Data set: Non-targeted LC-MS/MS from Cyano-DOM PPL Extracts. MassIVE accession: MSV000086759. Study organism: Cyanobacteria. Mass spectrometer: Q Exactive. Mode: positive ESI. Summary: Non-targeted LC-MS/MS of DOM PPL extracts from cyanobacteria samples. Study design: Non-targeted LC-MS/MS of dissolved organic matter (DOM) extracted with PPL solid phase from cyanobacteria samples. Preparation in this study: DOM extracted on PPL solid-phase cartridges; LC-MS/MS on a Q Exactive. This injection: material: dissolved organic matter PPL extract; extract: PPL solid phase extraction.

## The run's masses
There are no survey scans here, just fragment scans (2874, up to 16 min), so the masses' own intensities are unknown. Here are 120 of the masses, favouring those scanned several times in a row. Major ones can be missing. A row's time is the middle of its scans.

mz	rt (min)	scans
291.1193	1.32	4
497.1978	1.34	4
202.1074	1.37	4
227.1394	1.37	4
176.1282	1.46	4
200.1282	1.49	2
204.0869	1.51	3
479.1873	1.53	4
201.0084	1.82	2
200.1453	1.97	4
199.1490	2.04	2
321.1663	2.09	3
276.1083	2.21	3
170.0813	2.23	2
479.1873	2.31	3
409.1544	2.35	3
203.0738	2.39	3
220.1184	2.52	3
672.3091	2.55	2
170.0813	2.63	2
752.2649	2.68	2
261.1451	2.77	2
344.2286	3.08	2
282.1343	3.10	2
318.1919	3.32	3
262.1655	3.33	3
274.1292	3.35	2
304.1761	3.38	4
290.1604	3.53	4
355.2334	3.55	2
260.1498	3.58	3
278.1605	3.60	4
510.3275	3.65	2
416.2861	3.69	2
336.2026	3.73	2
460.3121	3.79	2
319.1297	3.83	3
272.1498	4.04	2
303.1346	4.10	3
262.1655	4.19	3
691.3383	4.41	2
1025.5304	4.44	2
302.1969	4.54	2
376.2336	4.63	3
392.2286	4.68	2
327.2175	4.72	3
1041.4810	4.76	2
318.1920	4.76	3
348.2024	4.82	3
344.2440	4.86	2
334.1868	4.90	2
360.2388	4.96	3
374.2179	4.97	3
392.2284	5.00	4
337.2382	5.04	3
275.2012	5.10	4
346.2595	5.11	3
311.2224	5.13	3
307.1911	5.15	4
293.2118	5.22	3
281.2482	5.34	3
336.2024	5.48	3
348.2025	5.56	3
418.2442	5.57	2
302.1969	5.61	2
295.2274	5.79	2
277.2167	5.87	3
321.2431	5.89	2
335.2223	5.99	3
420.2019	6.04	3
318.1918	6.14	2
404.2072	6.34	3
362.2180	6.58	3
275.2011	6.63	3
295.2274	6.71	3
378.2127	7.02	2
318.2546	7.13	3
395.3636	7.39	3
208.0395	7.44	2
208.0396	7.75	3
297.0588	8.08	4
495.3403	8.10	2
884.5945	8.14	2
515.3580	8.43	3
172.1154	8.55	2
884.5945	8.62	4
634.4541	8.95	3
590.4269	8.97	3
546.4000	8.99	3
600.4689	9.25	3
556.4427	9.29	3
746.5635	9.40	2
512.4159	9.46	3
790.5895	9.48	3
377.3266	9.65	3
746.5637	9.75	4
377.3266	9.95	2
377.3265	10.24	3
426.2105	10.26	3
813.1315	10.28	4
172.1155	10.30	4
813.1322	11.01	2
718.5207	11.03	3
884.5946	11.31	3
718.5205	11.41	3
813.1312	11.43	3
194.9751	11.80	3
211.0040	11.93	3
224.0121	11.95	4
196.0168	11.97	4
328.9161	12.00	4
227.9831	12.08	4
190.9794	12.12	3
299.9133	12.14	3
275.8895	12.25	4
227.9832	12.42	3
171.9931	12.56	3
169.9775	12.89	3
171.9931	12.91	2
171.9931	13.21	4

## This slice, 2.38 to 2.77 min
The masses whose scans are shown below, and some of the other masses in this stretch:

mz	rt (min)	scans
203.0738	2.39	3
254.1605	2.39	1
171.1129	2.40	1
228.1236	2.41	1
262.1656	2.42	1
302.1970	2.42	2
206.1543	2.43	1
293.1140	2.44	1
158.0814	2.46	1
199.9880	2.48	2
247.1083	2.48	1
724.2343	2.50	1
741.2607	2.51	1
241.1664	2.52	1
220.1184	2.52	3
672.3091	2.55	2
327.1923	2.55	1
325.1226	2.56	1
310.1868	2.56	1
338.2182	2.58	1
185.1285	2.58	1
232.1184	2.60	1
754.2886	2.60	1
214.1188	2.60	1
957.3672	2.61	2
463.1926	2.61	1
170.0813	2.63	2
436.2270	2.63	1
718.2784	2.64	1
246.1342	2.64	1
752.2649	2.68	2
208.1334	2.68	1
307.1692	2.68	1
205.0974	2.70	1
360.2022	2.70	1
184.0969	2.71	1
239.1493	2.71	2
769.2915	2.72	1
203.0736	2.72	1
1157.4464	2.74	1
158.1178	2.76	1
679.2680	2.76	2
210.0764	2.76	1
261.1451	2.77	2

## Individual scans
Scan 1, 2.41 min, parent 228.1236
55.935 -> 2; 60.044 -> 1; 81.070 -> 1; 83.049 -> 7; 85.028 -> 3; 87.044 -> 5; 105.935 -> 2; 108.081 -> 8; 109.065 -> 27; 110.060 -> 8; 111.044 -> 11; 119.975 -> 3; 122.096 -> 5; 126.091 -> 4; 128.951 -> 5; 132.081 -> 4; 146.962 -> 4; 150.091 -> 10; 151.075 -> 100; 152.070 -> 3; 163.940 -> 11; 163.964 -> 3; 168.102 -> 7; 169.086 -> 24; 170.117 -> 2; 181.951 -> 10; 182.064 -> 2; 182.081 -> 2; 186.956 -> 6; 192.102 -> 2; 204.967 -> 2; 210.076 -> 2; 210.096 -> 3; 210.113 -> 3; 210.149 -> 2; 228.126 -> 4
Ion formula C11H18NO4+; adduct and structure open.
Peak formulas, by exact mass: 169.086 C9H13O3+ (C2H5NO lost); 168.102 C9H14NO2+ (C2H4O2 lost); 151.075 C9H11O2+ (C2H7NO2 lost); 150.091 C9H12NO+ (C2H6O3 lost); 122.096 C8H12N+; 111.044 C6H7O2+; 110.060 C6H8NO+; 109.065 C7H9O+; 108.081 C7H10N+; 87.044 C4H7O2+; 83.049 C5H7O+

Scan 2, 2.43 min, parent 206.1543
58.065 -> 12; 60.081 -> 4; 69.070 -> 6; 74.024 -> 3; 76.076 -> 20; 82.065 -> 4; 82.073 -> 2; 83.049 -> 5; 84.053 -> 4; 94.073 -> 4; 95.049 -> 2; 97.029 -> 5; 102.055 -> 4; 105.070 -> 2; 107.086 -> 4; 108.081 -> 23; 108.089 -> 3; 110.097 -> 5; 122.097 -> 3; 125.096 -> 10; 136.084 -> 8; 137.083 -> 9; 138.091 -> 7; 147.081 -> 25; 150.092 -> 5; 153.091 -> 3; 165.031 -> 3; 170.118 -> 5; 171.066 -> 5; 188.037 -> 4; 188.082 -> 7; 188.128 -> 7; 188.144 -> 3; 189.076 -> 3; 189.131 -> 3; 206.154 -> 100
Ion formula C13H20NO+; adduct and structure open.
Peak formulas, by exact mass: 206.154 precursor; 188.144 C13H18N+ (H2O lost); 150.092 C9H12NO+ (C4H8 lost); 147.081 C10H11O+ (C3H9N lost); 138.091 C8H12NO+ (C5H8 lost); 137.083 C8H11NO+•; 125.096 C8H13O+ (C5H7N lost); 122.097 C8H12N+ (C5H8O lost); 110.097 C7H12N+ (C6H8O lost); 108.081 C7H10N+ (C6H10O lost); 107.086 C8H11+ (C5H9NO lost); 105.070 C8H9+; 95.049 C6H7O+; 83.049 C5H7O+; 82.065 C5H8N+; 76.076 C3H10NO+; 69.070 C5H9+; 60.081 C3H10N+; 58.065 C3H8N+

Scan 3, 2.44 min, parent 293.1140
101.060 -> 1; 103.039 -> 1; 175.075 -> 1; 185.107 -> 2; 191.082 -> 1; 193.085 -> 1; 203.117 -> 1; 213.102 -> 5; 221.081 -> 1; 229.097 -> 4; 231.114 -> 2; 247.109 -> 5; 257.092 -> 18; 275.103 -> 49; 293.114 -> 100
Ion formula C14H17N2O5+; adduct and structure open.
Peak formulas, by exact mass: 293.114 precursor; 275.103 C14H15N2O4+ (H2O lost); 257.092 C14H13N2O3+ (2 H2O lost); 247.109 C13H15N2O3+ (CH2O2 lost); 231.114 C13H15N2O2+ (CH2O3 lost); 229.097 C13H13N2O2+ (CH2O2 + H2O lost); 213.102 C13H13N2O+ (CH4O4 lost); 185.107 C12H13N2+

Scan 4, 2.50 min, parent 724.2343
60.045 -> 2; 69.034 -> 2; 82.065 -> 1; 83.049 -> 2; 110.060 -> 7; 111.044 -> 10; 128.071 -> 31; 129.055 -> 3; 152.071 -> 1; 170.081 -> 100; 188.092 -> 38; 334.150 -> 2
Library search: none. Formula candidates: C47H34NO7+, score 0.17; C26H46NO20S+, score 0.09. Small ions: 170.081 C8H12NO3+, 128.071 C6H10NO2+, 111.044 C6H7O2+, 110.060 C6H8NO+.

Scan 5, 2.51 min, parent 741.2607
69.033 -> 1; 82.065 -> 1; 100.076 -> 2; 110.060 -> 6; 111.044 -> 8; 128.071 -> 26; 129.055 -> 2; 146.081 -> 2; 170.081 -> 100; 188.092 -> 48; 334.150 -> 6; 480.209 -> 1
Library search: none. Formula candidates: C26H49N2O20S+, score 0.45; C22H49N2O25+, score 0.44; C29H45N2O20+, score 0.09. Small ions: 170.081 C8H12NO3+, 128.071 C6H10NO2+, 111.044 C6H7O2+, 110.060 C6H8NO+.

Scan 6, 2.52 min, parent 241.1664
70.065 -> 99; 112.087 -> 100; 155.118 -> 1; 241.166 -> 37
C11H21N4O2+; most likely C11H20N4O2 as [M+H]+. No structure assigned. Likely class: Carboxylic acids and derivatives.
Peak formulas, by exact mass: 241.166 precursor; 112.087 C5H10N3+; 70.065 C4H8N+

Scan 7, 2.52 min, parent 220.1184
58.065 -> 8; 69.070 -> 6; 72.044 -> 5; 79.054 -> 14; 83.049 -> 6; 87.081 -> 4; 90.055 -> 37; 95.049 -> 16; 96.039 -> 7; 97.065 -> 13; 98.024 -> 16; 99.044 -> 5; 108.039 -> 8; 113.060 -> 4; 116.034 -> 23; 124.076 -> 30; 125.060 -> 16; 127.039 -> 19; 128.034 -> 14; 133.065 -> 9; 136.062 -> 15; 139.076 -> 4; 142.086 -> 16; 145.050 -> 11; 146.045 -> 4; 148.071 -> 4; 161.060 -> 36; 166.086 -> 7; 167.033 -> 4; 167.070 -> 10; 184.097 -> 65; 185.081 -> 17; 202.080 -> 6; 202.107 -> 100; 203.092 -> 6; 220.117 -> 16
[M+H]+ of C9H17NO5, probably pantothenic acid, CC(C)(CO)C(O)C(=O)NCCC(=O)O.
Peak formulas, by exact mass: 220.117 precursor; 203.092 C9H15O5+ (NH3 lost); 202.107 C9H16NO4+ (H2O lost); 185.081 C9H13O4+ (H2O + NH3 lost); 184.097 C9H14NO3+ (2 H2O lost); 167.070 C9H11O3+ (2 H2O + NH3 lost); 166.086 C9H12NO2+ (3 H2O lost); 145.050 C6H9O4+ (C3H9NO lost); 142.086 C7H12NO2+ (C2H6O3 lost); 127.039 C6H7O3+; 125.060 C7H9O2+; 124.076 C7H10NO+; 116.034 C4H6NO3+ from *C(=O)NCCC(=O)O; 99.044 C5H7O2+; 98.024 C4H4NO2+; 97.065 C6H9O+; 95.049 C6H7O+; 90.055 C3H8NO2+; 83.049 C5H7O+; 79.054 C6H7+; 72.044 C3H6NO+; 69.070 C5H9+; 58.065 C3H8N+
Chance of each structure for C9H17NO5 [M+H]+: 0.77 pantothenic acid, CC(C)(CO)C(O)C(=O)NCCC(=O)O; 0.04 CC(C)(CO)C(O)C(=O)OCCC(N)=O; 0.19 none of these

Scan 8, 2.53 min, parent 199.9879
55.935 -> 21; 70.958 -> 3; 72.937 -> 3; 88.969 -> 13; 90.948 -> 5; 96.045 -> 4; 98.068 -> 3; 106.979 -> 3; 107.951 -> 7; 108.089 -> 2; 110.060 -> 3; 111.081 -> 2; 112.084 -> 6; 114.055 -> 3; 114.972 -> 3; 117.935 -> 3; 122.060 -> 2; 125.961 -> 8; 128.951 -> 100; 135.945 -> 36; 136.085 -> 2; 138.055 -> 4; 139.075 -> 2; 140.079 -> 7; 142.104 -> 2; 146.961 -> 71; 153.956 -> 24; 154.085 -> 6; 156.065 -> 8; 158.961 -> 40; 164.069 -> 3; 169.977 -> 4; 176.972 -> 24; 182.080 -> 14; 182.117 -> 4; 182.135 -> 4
Reads as inorganic or metal-containing ion.

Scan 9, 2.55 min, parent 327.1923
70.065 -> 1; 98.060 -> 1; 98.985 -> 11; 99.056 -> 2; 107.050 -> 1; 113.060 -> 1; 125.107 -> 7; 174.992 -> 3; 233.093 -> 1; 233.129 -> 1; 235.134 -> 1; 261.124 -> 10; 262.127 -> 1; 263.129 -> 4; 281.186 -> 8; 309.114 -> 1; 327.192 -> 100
Tentative composition C16H27N2O5+. This spectrum alone may not be enough to confirm it.
Peak formulas, by exact mass: 327.192 precursor; 281.186 C15H25N2O3+ (CH2O2 lost); 261.124 C14H17N2O3+; 235.134 C14H19O3+ (C2H8N2O2 lost); 233.129 C13H17N2O2+; 125.107 C7H13N2+; 113.060 C6H9O2+; 107.050 C7H7O+; 99.056 C4H7N2O+; 98.060 C5H8NO+; 70.065 C4H8N+

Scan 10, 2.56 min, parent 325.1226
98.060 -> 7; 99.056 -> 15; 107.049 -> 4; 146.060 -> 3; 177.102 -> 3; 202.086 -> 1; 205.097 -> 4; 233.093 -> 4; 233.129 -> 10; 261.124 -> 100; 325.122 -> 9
C15H21N2O4S+; most likely C15H20N2O4S as [M+H]+. No structure assigned.
Peak formulas, by exact mass: 325.122 precursor; 261.124 C14H17N2O3+ (CH4OS lost); 233.129 C13H17N2O2+ (C2H4O2S lost); 205.097 C11H13N2O2+; 99.056 C4H7N2O+; 98.060 C5H8NO+

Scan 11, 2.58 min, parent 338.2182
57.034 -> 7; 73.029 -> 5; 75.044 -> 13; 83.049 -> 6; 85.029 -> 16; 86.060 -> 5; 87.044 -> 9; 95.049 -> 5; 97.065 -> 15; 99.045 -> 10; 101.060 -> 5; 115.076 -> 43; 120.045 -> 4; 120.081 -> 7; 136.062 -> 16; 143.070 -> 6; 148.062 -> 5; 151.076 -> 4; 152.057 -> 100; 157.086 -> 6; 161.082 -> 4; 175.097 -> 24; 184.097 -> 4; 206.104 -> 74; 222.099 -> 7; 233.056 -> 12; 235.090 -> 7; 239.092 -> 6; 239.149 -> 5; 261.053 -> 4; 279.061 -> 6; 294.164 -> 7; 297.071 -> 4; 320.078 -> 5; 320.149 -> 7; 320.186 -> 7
Ion formula C15H32NO7+; adduct and structure open. A better scan would help confirm this.

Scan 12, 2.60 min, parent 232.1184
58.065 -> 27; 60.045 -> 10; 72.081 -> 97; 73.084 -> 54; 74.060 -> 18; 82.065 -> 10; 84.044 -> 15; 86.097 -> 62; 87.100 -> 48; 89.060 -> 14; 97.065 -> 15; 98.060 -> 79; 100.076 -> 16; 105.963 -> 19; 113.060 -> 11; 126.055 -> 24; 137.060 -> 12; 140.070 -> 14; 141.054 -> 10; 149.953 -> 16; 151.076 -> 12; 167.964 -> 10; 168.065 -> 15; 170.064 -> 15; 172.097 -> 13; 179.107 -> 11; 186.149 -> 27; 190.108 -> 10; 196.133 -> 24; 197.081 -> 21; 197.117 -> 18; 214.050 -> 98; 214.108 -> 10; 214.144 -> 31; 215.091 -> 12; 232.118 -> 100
Ion formula C10H18NO5+; adduct and structure open.
Peak formulas, by exact mass: 232.118 precursor; 215.091 C10H15O5+ (NH3 lost); 214.108 C10H16NO4+ (H2O lost); 197.081 C10H13O4+ (H2O + NH3 lost); 190.108 C8H16NO4+ (C2H2O lost); 172.097 C8H14NO3+ (C2H4O2 lost); 168.065 C8H10NO3+; 151.076 C9H11O2+; 141.054 C7H9O3+ (C3H9NO2 lost); 140.070 C7H10NO2+ (C3H8O3 lost); 137.060 C8H9O2+; 126.055 C6H8NO2+; 113.060 C6H9O2+; 100.076 C5H10NO+; 98.060 C5H8NO+; 97.065 C6H9O+; 89.060 C4H9O2+; 86.097 C5H12N+; 84.044 C4H6NO+; 82.065 C5H8N+; 74.060 C3H8NO+; 72.081 C4H10N+; 60.045 C2H6NO+; 58.065 C3H8N+

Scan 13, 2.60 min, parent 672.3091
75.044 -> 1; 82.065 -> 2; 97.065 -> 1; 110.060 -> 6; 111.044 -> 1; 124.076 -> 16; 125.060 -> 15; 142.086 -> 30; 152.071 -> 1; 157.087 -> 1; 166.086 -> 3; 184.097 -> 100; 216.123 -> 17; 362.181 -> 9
C28H50NO17+; most likely C28H49NO17 as [M+H]+. No structure assigned.
Peak formulas, by exact mass: 362.181 C16H28NO8+; 216.123 C10H18NO4+; 184.097 C9H14NO3+; 142.086 C7H12NO2+; 125.060 C7H9O2+; 124.076 C7H10NO+; 110.060 C6H8NO+

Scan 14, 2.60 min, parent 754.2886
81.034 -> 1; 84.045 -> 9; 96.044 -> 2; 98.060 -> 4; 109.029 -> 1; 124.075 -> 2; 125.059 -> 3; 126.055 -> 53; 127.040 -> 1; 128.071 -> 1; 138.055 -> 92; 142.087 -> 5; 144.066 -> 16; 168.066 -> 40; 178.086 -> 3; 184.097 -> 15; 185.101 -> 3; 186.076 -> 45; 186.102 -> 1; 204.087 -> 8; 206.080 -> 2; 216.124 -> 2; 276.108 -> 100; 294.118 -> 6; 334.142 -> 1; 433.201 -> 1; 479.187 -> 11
Tentatively CC(=O)NC1C(OC2C(CO)OC(O)C(NC(C)=O)C2OC(C)C(=O)O)OC(CO)C(OC2OC(CO)C(O)C(OC(C)C(=O)O)C2NC(C)=O)C1O or a related isomer (C30H49N3O20, [M+H-H2O]+). Likely class: Organooxygen compounds.
Peak formulas, by exact mass: 479.187 C19H31N2O12+; 294.118 C11H20NO8+; 276.108 C11H18NO7+; 204.087 C8H14NO5+; 186.076 C8H12NO4+; 184.097 C9H14NO3+; 168.066 C8H10NO3+; 144.066 C6H10NO3+; 142.087 C7H12NO2+; 138.055 C7H8NO2+; 126.055 C6H8NO2+; 84.045 C4H6NO+
Chance of each structure for C30H49N3O20 [M+H-H2O]+: 0.23 CC(=O)NC1C(OC2C(CO)OC(O)C(NC(C)=O)C2OC(C)C(=O)O)OC(CO)C(OC2OC(CO)C(O)C(OC(C)C(=O)O)C2NC(C)=O)C1O; 0.77 none of these

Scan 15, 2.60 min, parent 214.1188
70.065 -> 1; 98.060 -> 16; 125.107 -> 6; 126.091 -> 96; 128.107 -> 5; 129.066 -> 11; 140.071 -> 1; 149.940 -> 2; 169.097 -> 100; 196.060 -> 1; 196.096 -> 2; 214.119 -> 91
C9H16N3O3+; most likely C9H15N3O3 as [M+H]+. No structure assigned.
Peak formulas, by exact mass: 214.119 precursor; 169.097 C8H13N2O2+ (CH3NO lost); 129.066 C5H9N2O2+ (C4H7NO lost); 128.107 C7H14NO+ (C2H2N2O2 lost); 126.091 C7H12NO+ (C2H4N2O2 lost); 125.107 C7H13N2+ (C2H3NO3 lost); 98.060 C5H8NO+
Chance of each structure for C9H15N3O3 [M+H]+: 0.26 N'-[3-(2-oxopyrrolidin-1-yl)propyl]oxamide, NC(=O)C(=O)NCCCN1CCCC1=O; 0.74 none of these

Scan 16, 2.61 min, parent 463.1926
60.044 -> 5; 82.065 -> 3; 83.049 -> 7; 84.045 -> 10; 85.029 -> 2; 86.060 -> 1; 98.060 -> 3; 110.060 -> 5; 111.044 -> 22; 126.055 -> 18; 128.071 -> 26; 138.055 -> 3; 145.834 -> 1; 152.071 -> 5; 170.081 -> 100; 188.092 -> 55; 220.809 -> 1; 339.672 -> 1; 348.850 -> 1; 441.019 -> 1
Tentative composition C19H31N2O11+.
Peak formulas, by exact mass: 188.092 C8H14NO4+; 170.081 C8H12NO3+; 152.071 C8H10NO2+; 128.071 C6H10NO2+; 126.055 C6H8NO2+; 111.044 C6H7O2+; 110.060 C6H8NO+; 84.045 C4H6NO+; 83.049 C5H7O+; 60.044 C2H6NO+

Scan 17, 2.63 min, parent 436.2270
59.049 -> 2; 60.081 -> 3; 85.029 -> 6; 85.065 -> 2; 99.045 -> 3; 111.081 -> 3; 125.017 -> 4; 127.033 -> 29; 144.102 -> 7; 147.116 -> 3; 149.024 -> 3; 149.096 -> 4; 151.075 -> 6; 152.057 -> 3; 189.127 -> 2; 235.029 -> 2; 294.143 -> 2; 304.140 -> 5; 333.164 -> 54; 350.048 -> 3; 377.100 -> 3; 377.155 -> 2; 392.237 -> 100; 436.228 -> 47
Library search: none. Formula candidates: C22H34N3O4S+, score 0.50. The first would be C22H33N3O4S as [M+H]+. Under C22H34N3O4S+: fragments: 392.237 C21H34N3O2S+, 333.164 C18H25N2O2S+, 151.075 C9H11O2+, 149.096 C10H13O+, 144.102 C7H14NO2+, 127.033 C5H7N2S+, 125.017 C5H5N2S+, 85.029 C4H5O2+. Neutral losses: CO2 to 392.237.

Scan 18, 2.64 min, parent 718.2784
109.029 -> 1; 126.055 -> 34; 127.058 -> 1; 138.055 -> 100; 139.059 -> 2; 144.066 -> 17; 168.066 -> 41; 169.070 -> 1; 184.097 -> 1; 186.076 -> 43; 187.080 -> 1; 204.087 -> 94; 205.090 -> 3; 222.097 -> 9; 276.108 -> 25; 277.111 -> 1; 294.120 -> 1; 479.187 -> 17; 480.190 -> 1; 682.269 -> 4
C28H48NO20+; most likely C28H47NO20 as [M+H]+. No structure assigned.
Peak formulas, by exact mass: 276.108 C11H18NO7+; 222.097 C8H16NO6+; 204.087 C8H14NO5+; 186.076 C8H12NO4+; 168.066 C8H10NO3+; 144.066 C6H10NO3+; 138.055 C7H8NO2+; 126.055 C6H8NO2+

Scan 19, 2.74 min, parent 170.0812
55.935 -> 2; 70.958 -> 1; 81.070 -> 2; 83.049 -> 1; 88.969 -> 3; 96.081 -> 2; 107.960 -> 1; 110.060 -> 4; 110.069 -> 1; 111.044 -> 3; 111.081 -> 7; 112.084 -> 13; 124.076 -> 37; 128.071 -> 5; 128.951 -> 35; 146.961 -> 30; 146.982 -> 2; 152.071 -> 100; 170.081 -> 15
Ion formula C8H12NO3+; adduct and structure open.
Peak formulas, by exact mass: 170.081 precursor; 152.071 C8H10NO2+ (H2O lost); 128.071 C6H10NO2+ (C2H2O lost); 124.076 C7H10NO+ (CH2O2 lost); 111.081 C7H11O+ (CHNO2 lost)

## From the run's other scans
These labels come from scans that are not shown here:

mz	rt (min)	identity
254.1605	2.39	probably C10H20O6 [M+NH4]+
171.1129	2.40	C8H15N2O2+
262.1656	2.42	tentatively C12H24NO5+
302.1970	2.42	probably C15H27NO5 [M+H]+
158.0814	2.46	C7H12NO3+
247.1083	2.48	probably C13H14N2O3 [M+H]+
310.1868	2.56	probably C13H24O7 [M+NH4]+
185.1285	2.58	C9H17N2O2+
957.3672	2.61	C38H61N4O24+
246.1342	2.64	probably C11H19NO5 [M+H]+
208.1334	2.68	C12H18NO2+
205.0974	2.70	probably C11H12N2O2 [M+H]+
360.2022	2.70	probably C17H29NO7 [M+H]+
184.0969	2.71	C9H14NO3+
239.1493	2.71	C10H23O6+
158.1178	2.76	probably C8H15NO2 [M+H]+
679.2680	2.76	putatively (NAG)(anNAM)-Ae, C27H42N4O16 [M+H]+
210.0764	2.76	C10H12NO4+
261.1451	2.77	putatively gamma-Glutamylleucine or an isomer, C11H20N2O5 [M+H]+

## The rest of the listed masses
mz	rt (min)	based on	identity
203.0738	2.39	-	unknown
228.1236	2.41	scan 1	C11H18NO4+
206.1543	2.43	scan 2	C13H20NO+
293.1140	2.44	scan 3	C14H17N2O5+
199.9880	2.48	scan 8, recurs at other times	probably an inorganic or metal-containing ion (perhaps background, or a peak's tail)
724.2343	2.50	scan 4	unknown
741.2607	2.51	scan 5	unknown
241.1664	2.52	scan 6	probably C11H20N4O2 [M+H]+
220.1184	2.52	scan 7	likely pantothenic acid, C9H17NO5 [M+H]+
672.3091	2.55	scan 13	probably C28H49NO17 [M+H]+
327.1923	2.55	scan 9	tentatively C16H27N2O5+
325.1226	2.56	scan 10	probably C15H20N2O4S [M+H]+
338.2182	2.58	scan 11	probably C15H32NO7+
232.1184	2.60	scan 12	C10H18NO5+
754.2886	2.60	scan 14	tentatively CC(=O)NC1C(OC2C(CO)OC(O)C(NC(C)=O)C2OC(C)C(=O)O)OC(CO)C(OC2OC(CO)C(O)C(OC(C)C(=O)O)C2NC(C)=O)C1O or an isomer, C30H49N3O20 [M+H-H2O]+
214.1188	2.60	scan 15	probably C9H15N3O3 [M+H]+
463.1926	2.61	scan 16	tentatively C19H31N2O11+
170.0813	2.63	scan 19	C8H12NO3+
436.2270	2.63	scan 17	unknown
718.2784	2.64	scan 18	probably C28H47NO20 [M+H]+
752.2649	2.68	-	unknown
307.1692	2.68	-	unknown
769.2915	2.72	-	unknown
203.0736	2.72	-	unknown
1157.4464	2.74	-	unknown